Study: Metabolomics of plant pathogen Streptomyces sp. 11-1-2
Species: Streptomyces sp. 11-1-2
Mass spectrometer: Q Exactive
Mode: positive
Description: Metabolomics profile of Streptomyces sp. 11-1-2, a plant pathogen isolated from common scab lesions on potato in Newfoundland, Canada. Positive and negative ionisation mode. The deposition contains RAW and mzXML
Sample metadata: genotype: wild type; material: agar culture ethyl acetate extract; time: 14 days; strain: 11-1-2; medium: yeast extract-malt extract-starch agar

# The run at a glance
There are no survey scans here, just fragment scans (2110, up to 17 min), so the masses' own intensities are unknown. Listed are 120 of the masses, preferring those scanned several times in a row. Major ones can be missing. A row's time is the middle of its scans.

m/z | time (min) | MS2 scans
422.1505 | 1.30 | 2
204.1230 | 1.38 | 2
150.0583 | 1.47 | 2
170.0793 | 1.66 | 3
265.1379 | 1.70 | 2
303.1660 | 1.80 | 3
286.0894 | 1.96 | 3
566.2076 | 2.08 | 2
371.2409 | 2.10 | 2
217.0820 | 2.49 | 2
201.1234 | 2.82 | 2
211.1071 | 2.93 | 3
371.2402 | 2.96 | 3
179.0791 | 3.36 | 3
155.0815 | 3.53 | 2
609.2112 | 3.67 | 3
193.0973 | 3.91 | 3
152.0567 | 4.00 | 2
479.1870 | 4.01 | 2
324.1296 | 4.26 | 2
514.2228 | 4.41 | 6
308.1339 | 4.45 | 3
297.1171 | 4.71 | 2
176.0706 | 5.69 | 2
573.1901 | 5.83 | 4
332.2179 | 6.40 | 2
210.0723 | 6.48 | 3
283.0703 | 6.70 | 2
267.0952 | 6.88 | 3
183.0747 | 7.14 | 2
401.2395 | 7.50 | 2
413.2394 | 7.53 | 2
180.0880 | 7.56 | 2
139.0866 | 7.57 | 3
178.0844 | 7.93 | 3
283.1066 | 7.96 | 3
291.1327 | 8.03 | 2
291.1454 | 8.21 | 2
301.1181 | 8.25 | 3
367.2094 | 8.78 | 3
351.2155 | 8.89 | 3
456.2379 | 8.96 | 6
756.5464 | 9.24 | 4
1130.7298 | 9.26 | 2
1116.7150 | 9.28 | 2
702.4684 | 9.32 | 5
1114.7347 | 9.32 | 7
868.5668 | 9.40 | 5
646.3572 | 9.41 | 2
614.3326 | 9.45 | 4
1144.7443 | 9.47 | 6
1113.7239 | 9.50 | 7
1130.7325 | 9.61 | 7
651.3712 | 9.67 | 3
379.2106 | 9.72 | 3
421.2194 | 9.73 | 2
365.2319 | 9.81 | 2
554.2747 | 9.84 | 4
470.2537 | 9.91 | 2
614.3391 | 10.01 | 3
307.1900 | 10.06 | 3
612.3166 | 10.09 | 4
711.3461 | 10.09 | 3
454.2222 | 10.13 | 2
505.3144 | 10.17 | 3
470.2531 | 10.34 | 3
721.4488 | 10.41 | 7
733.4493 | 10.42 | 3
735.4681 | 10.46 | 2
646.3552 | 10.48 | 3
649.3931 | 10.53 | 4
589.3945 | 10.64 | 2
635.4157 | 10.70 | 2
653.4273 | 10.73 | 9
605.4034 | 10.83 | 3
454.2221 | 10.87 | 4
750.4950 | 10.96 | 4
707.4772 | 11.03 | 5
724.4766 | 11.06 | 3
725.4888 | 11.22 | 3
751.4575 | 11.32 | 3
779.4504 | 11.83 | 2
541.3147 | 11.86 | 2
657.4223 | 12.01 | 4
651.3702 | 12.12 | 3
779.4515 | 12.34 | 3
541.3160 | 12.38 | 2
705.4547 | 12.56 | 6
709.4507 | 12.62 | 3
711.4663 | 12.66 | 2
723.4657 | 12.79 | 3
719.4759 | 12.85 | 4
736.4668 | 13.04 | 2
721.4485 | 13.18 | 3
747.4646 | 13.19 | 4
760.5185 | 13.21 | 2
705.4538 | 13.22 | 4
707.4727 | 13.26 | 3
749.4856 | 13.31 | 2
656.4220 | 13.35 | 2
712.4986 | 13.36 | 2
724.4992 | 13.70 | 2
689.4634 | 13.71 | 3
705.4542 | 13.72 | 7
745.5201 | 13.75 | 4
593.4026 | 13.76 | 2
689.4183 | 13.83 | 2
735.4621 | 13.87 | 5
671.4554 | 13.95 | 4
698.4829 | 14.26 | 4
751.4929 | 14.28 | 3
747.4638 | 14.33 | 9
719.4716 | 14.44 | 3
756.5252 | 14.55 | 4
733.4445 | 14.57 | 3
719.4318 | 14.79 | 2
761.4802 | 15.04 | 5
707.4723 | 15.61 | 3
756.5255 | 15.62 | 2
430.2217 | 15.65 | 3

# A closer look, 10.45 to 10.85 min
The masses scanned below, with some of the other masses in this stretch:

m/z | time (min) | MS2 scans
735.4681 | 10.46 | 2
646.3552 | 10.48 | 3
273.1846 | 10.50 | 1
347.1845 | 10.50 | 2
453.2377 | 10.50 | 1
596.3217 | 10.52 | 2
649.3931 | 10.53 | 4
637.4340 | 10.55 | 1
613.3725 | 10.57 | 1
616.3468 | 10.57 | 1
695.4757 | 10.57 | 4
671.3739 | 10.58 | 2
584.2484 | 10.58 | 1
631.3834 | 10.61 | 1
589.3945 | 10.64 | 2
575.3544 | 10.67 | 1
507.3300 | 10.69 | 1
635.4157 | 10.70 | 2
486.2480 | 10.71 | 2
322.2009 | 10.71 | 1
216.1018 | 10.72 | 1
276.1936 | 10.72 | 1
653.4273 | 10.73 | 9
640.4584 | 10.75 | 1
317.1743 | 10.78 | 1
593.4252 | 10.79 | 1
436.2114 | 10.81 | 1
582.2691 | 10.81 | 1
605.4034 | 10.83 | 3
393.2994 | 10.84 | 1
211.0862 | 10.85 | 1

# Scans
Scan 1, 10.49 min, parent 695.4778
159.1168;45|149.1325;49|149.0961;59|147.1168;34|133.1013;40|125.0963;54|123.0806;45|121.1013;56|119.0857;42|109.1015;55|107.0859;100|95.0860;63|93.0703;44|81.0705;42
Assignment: Small ions: 159.1168 C12H15+, 149.1325 C11H17+, 149.0961 C10H13O+, 147.1168 C11H15+, 133.1013 C10H13+, 125.0963 C8H13O+, 123.0806 C8H11O+, 121.1013 C9H13+, 119.0857 C9H11+, 109.1015 C8H13+, 107.0859 C8H11+, 95.0860 C7H11+, 93.0703 C7H9+, 81.0705 C6H9+. Tentative formulas, best first: C45H63N2O4+, score 0.28.

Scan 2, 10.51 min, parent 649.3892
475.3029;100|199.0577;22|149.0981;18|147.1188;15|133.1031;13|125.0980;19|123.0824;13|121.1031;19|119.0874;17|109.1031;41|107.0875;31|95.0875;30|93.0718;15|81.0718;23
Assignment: Not annotated.

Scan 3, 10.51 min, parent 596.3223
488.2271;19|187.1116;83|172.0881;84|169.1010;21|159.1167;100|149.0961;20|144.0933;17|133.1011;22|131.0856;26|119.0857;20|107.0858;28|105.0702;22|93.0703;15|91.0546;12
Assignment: Tentative formulas, best first: C34H46NO8+, score 0.62. The first would be C34H45NO8 as [M+H]+. Under C34H46NO8+: assigned product ions: 187.1116 C13H15O+, 169.1010 C13H13+, 159.1167 C12H15+, 149.0961 C10H13O+, 133.1011 C10H13+, 131.0856 C10H11+, 119.0857 C9H11+, 107.0858 C8H11+, 105.0702 C8H9+, 93.0703 C7H9+, 91.0546 C7H7+.

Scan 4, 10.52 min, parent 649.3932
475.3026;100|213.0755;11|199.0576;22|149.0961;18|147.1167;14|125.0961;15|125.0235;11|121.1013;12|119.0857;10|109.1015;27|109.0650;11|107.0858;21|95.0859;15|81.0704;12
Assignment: Small ions: 149.0961 C10H13O+, 147.1167 C11H15+, 125.0961 C8H13O+, 125.0235 C6H5O3+, 121.1013 C9H13+, 119.0857 C9H11+, 109.1015 C8H13+, 109.0650 C7H9O+, 107.0858 C8H11+, 95.0859 C7H11+, 81.0704 C6H9+.

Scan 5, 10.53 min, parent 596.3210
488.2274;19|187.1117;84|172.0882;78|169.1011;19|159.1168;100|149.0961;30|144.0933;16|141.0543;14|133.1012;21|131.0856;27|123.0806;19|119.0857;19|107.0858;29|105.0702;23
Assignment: Tentative formulas, best first: C34H46NO8+, score 0.58. The first would be C34H45NO8 as [M+H]+. Under C34H46NO8+: fragment formulas: 488.2274 C26H34NO8+, 187.1117 C13H15O+, 169.1011 C13H13+, 159.1168 C12H15+, 149.0961 C10H13O+, 141.0543 C7H9O3+, 133.1012 C10H13+, 131.0856 C10H11+, 123.0806 C8H11O+, 119.0857 C9H11+, 107.0858 C8H11+, 105.0702 C8H9+.

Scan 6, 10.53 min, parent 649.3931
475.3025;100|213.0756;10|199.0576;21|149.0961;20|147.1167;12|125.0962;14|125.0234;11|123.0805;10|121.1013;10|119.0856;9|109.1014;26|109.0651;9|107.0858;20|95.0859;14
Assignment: Small ions: 149.0961 C10H13O+, 147.1167 C11H15+, 125.0962 C8H13O+, 125.0234 C6H5O3+, 123.0805 C8H11O+, 121.1013 C9H13+, 119.0856 C9H11+, 109.1014 C8H13+, 109.0651 C7H9O+, 107.0858 C8H11+, 95.0859 C7H11+. Tentative formulas, best first: C34H58NaO10+, score 0.10.

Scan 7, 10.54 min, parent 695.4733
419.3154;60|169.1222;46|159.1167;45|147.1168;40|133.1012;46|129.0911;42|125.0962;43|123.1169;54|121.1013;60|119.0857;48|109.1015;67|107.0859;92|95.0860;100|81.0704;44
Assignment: Ion formula probably C39H67O10+. Confidence 0.79.
Candidates for C39H66O10 [M+H]+, with the chance of each:
CC1CC(C)C(O)(CO)OC1C1CC(C)C(C2(C)CCC(C3(C)CC(C)C4(OC(CC5CCC(C)C(C(C)C(=O)O)O5)CCC4C)O3)O2)O1 0.05
COC1CC(CC2CCC(C)C(C(C)C(=O)O)O2)OC2(OC(C)(C3CCC(C)(C4OC(C5OC(O)C(C)CC5C)CC4C)O3)CC2C)C1C 0.05
CC(=CC(C)C(=O)O)CCC(O)CC1CC(O)C(C)C2(O1)OC(C)(C1CCC(C)(C3OC(C4OC(CO)C(C)CC4C)CC3C)O1)CC2C 0.04
other 0.86
Peak assignments:
m/z 81.0704 C6H9+
m/z 95.0860 C7H11+
m/z 107.0859 C8H11+
m/z 109.1015 C8H13+
m/z 119.0857 C9H11+
m/z 121.1013 C9H13+
m/z 123.1169 C9H15+
m/z 125.0962 C8H13O+
m/z 129.0911 C7H13O2+
m/z 133.1012 C10H13+
m/z 147.1168 C11H15+
m/z 159.1167 C12H15+
m/z 169.1222 C10H17O2+
m/z 419.3154 C26H43O4+

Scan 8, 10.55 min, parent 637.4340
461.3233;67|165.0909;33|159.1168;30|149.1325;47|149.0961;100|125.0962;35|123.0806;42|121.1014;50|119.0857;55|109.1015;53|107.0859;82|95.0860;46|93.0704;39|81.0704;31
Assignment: Small ions: 159.1168 C12H15+, 149.1325 C11H17+, 149.0961 C10H13O+, 125.0962 C8H13O+, 123.0806 C8H11O+, 121.1014 C9H13+, 119.0857 C9H11+, 109.1015 C8H13+, 107.0859 C8H11+, 95.0860 C7H11+, 93.0704 C7H9+, 81.0704 C6H9+.

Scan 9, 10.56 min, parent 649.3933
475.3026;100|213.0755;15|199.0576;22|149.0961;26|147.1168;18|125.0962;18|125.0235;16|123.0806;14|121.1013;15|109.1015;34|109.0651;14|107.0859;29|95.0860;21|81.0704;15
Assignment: Ion formula probably C36H57O10+. This ion alone may not settle the call. Confidence 0.55.
Peak assignments:
m/z 81.0704 C6H9+
m/z 95.0860 C7H11+
m/z 107.0859 C8H11+
m/z 109.0651 C7H9O+
m/z 109.1015 C8H13+
m/z 121.1013 C9H13+
m/z 123.0806 C8H11O+
m/z 125.0235 C6H5O3+
m/z 125.0962 C8H13O+
m/z 147.1168 C11H15+
m/z 149.0961 C10H13O+
m/z 213.0755 C10H13O5+

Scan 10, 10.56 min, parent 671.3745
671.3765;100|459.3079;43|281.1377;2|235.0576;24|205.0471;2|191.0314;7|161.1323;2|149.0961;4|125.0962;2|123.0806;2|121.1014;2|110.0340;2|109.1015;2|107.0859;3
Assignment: Small ions: 149.0961 C10H13O+, 107.0859 C8H11+. Tentative formulas, best first: C36H56NaO10+, score 0.11.

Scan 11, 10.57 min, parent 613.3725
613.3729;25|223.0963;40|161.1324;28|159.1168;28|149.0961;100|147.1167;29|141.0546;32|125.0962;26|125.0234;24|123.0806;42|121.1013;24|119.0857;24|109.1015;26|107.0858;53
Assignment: Ion formula probably C36H53O8+. This ion alone may not settle the call. Confidence 0.89.
Peak assignments:
m/z 107.0858 C8H11+
m/z 109.1015 C8H13+
m/z 119.0857 C9H11+
m/z 121.1013 C9H13+
m/z 123.0806 C8H11O+
m/z 125.0234 C6H5O3+
m/z 125.0962 C8H13O+
m/z 141.0546 C7H9O3+
m/z 147.1167 C11H15+
m/z 149.0961 C10H13O+
m/z 159.1168 C12H15+
m/z 161.1324 C12H17+
m/z 223.0963 C12H15O4+
m/z 613.3729 precursor

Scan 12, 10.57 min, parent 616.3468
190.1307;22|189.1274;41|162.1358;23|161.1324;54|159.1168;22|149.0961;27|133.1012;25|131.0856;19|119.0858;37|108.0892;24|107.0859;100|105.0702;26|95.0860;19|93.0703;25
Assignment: Small ions: 161.1324 C12H17+, 159.1168 C12H15+, 149.0961 C10H13O+, 133.1012 C10H13+, 131.0856 C10H11+, 119.0858 C9H11+, 107.0859 C8H11+, 105.0702 C8H9+, 95.0860 C7H11+, 93.0703 C7H9+. Tentative formulas, best first: C34H50NO9+, score 0.13.

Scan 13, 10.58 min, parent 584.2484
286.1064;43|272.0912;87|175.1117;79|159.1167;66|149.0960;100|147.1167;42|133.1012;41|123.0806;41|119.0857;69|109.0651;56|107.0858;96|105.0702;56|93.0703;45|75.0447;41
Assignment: Tentative formulas, best first: C23H42N3O12S+, score 0.57. Under C23H42N3O12S+: assigned product ions: 286.1064 C8H20N3O6S+, 175.1117 C12H15O+, 159.1167 C12H15+, 149.0960 C10H13O+, 147.1167 C11H15+, 133.1012 C10H13+, 123.0806 C8H11O+, 119.0857 C9H11+, 109.0651 C7H9O+, 107.0858 C8H11+, 105.0702 C8H9+, 93.0703 C7H9+, 75.0447 C3H7O2+.

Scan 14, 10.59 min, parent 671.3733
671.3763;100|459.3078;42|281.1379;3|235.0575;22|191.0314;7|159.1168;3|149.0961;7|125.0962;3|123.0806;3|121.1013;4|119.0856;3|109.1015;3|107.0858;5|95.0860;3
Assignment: Small ions: 159.1168 C12H15+, 149.0961 C10H13O+, 125.0962 C8H13O+, 123.0806 C8H11O+, 121.1013 C9H13+, 119.0856 C9H11+, 109.1015 C8H13+, 107.0858 C8H11+, 95.0860 C7H11+.

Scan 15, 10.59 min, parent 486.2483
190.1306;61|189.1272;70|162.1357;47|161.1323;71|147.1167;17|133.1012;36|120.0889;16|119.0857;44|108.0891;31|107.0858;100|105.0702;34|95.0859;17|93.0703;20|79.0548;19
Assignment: Small ions: 161.1323 C12H17+, 147.1167 C11H15+, 133.1012 C10H13+, 119.0857 C9H11+, 107.0858 C8H11+, 105.0702 C8H9+, 95.0859 C7H11+, 93.0703 C7H9+, 79.0548 C6H7+.

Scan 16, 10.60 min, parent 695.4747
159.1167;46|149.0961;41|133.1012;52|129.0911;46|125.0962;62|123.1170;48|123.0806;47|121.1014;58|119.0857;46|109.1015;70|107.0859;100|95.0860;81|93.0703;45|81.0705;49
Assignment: Ion formula probably C39H67O10+. Confidence 0.79.
Candidates for C39H66O10 [M+H]+, with the chance of each:
CC1CC(C)C(O)(CO)OC1C1CC(C)C(C2(C)CCC(C3(C)CC(C)C4(OC(CC5CCC(C)C(C(C)C(=O)O)O5)CCC4C)O3)O2)O1 0.05
COC1CC(CC2CCC(C)C(C(C)C(=O)O)O2)OC2(OC(C)(C3CCC(C)(C4OC(C5OC(O)C(C)CC5C)CC4C)O3)CC2C)C1C 0.05
CC(=CC(C)C(=O)O)CCC(O)CC1CC(O)C(C)C2(O1)OC(C)(C1CCC(C)(C3OC(C4OC(CO)C(C)CC4C)CC3C)O1)CC2C 0.04
other 0.86
Peak assignments:
m/z 81.0705 C6H9+
m/z 93.0703 C7H9+
m/z 95.0860 C7H11+
m/z 107.0859 C8H11+
m/z 109.1015 C8H13+
m/z 119.0857 C9H11+
m/z 121.1014 C9H13+
m/z 123.0806 C8H11O+
m/z 123.1170 C9H15+
m/z 125.0962 C8H13O+
m/z 129.0911 C7H13O2+
m/z 133.1012 C10H13+
m/z 149.0961 C10H13O+
m/z 159.1167 C12H15+

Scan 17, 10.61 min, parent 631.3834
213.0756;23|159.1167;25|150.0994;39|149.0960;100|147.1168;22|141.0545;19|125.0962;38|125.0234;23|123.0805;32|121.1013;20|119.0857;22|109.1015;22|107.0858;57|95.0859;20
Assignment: Composition C36H55O9+; not identified further. Confidence 0.97.
Peak assignments:
m/z 95.0859 C7H11+
m/z 107.0858 C8H11+
m/z 109.1015 C8H13+
m/z 119.0857 C9H11+
m/z 121.1013 C9H13+
m/z 123.0805 C8H11O+
m/z 125.0234 C6H5O3+
m/z 125.0962 C8H13O+
m/z 141.0545 C7H9O3+
m/z 147.1168 C11H15+
m/z 149.0960 C10H13O+
m/z 159.1167 C12H15+
m/z 213.0756 C10H13O5+

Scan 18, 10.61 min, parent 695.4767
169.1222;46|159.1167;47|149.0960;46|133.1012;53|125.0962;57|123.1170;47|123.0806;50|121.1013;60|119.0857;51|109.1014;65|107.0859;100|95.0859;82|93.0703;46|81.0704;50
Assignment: Small ions: 169.1222 C10H17O2+, 159.1167 C12H15+, 149.0960 C10H13O+, 133.1012 C10H13+, 125.0962 C8H13O+, 123.1170 C9H15+, 123.0806 C8H11O+, 121.1013 C9H13+, 119.0857 C9H11+, 109.1014 C8H13+, 107.0859 C8H11+, 95.0859 C7H11+, 93.0703 C7H9+, 81.0704 C6H9+.

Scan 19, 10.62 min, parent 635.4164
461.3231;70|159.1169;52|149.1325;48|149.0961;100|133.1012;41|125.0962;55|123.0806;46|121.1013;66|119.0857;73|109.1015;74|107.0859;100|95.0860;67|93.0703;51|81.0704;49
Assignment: Composition C36H59O9+; not identified further. Confidence 0.98.
Peak assignments:
m/z 81.0704 C6H9+
m/z 93.0703 C7H9+
m/z 95.0860 C7H11+
m/z 107.0859 C8H11+
m/z 109.1015 C8H13+
m/z 119.0857 C9H11+
m/z 121.1013 C9H13+
m/z 123.0806 C8H11O+
m/z 125.0962 C8H13O+
m/z 133.1012 C10H13+
m/z 149.0961 C10H13O+
m/z 149.1325 C11H17+
m/z 159.1169 C12H15+

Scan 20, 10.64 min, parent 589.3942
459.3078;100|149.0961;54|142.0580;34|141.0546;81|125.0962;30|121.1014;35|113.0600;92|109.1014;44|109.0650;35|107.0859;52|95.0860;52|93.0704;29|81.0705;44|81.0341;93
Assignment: Small ions: 149.0961 C10H13O+, 141.0546 C7H9O3+, 125.0962 C8H13O+, 121.1014 C9H13+, 113.0600 C6H9O2+, 109.1014 C8H13+, 109.0650 C7H9O+, 107.0859 C8H11+, 95.0860 C7H11+, 93.0704 C7H9+, 81.0705 C6H9+, 81.0341 C5H5O+.

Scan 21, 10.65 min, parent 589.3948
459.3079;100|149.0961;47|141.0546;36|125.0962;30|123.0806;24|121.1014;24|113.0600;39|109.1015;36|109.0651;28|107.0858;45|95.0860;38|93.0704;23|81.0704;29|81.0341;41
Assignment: Small ions: 149.0961 C10H13O+, 141.0546 C7H9O3+, 125.0962 C8H13O+, 123.0806 C8H11O+, 121.1014 C9H13+, 113.0600 C6H9O2+, 109.1015 C8H13+, 109.0651 C7H9O+, 107.0858 C8H11+, 95.0860 C7H11+, 93.0704 C7H9+, 81.0704 C6H9+.

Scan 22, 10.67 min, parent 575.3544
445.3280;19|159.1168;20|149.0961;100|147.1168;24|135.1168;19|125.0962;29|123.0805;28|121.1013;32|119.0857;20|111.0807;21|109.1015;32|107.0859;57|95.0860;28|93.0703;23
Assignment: Small ions: 159.1168 C12H15+, 149.0961 C10H13O+, 147.1168 C11H15+, 135.1168 C10H15+, 125.0962 C8H13O+, 123.0805 C8H11O+, 121.1013 C9H13+, 119.0857 C9H11+, 111.0807 C7H11O+, 109.1015 C8H13+, 107.0859 C8H11+, 95.0860 C7H11+, 93.0703 C7H9+. Tentative formulas, best first: C28H51N2O10+, score 0.16.

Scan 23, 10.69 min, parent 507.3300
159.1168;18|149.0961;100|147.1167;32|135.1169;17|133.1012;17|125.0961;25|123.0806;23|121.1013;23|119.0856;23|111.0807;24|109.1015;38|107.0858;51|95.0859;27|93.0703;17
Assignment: Composition C29H47O7+; not identified further. Confidence 0.97.
Peak assignments:
m/z 93.0703 C7H9+
m/z 95.0859 C7H11+
m/z 107.0858 C8H11+
m/z 109.1015 C8H13+
m/z 111.0807 C7H11O+
m/z 119.0856 C9H11+
m/z 121.1013 C9H13+
m/z 123.0806 C8H11O+
m/z 125.0961 C8H13O+
m/z 133.1012 C10H13+
m/z 135.1169 C10H15+
m/z 147.1167 C11H15+
m/z 149.0961 C10H13O+
m/z 159.1168 C12H15+

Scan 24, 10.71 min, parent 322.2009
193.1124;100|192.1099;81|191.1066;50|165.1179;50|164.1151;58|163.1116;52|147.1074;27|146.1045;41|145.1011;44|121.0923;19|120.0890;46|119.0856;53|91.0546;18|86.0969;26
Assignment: Composition C18H28NO4+; not identified further. Much of the strong signal is not assigned to this ion.

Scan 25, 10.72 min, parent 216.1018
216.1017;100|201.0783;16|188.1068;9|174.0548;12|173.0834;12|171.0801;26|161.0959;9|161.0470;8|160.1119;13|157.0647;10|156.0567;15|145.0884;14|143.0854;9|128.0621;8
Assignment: C13H14NO2+; most likely C13H13NO2 as [M+H]+. No structure assigned. Confidence 0.79.
Peak assignments:
m/z 128.0621 C10H8+•
m/z 143.0854 C11H11+
m/z 145.0884 C10H11N+•
m/z 156.0567 C11H8O+•
m/z 157.0647 C11H9O+
m/z 160.1119 C11H14N+
m/z 161.0470 C9H7NO2+•
m/z 161.0959 C11H13O+
m/z 171.0801 C12H11O+
m/z 173.0834 C11H11NO+•
m/z 174.0548 C10H8NO2+
m/z 188.1068 C12H14NO+
m/z 201.0783 C12H11NO2+•
m/z 216.1017 precursor

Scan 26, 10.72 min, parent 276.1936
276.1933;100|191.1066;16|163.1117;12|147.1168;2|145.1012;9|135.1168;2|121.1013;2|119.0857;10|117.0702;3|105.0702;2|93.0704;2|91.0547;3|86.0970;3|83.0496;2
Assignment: Small ions: 135.1168 C10H15+, 121.1013 C9H13+, 93.0704 C7H9+, 86.0970 C5H12N+, 83.0496 C5H7O+. Often a marker: 86.0970 (leucine or isoleucine immonium); isomers are possible.

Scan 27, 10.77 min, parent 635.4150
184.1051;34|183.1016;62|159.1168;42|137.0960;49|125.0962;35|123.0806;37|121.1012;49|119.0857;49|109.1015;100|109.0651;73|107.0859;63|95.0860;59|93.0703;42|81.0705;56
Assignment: Composition C36H59O9+; not identified further. Confidence 0.98.
Peak assignments:
m/z 81.0705 C6H9+
m/z 93.0703 C7H9+
m/z 95.0860 C7H11+
m/z 107.0859 C8H11+
m/z 109.0651 C7H9O+
m/z 109.1015 C8H13+
m/z 119.0857 C9H11+
m/z 121.1012 C9H13+
m/z 123.0806 C8H11O+
m/z 125.0962 C8H13O+
m/z 137.0960 C9H13O+
m/z 159.1168 C12H15+
m/z 183.1016 C10H15O3+

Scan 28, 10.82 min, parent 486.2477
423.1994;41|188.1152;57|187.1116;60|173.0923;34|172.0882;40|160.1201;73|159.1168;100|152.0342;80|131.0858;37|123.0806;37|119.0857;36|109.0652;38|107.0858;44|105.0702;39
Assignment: Ion formula probably C27H36NO7+. Confidence 0.56.
Peak assignments:
m/z 105.0702 C8H9+
m/z 107.0858 C8H11+
m/z 109.0652 C7H9O+
m/z 119.0857 C9H11+
m/z 123.0806 C8H11O+
m/z 131.0858 C10H11+
m/z 152.0342 C7H6NO3+
m/z 159.1168 C12H15+
m/z 172.0882 C12H12O+•
m/z 187.1116 C13H15O+

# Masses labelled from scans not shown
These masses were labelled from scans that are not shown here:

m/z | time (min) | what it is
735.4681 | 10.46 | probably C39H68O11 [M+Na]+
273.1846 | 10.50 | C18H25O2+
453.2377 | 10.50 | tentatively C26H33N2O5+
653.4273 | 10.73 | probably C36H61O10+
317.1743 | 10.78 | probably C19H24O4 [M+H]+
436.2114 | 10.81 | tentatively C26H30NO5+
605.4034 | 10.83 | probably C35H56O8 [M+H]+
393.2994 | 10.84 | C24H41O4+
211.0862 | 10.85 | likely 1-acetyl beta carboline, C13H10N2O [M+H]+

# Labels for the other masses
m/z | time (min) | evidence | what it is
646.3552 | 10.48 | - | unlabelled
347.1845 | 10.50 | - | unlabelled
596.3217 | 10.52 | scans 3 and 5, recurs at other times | unlabelled (perhaps background, or a peak's tail)
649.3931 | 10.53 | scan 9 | tentatively C36H57O10+
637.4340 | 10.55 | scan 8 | unlabelled
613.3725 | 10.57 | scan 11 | tentatively C36H53O8+
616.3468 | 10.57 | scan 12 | unlabelled
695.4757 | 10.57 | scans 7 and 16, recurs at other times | tentatively C39H67O10+ (perhaps background, or a peak's tail)
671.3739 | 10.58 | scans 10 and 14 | unlabelled
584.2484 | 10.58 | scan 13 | unlabelled
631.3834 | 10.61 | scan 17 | C36H55O9+
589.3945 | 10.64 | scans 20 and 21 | unlabelled
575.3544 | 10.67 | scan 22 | unlabelled
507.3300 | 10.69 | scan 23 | C29H47O7+
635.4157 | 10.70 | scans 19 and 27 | C36H59O9+
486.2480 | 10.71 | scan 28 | tentatively C27H36NO7+
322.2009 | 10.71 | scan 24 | probably C18H28NO4+ (the spectrum may be mixed)
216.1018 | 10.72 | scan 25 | probably C13H13NO2 [M+H]+
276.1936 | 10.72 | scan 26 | unlabelled
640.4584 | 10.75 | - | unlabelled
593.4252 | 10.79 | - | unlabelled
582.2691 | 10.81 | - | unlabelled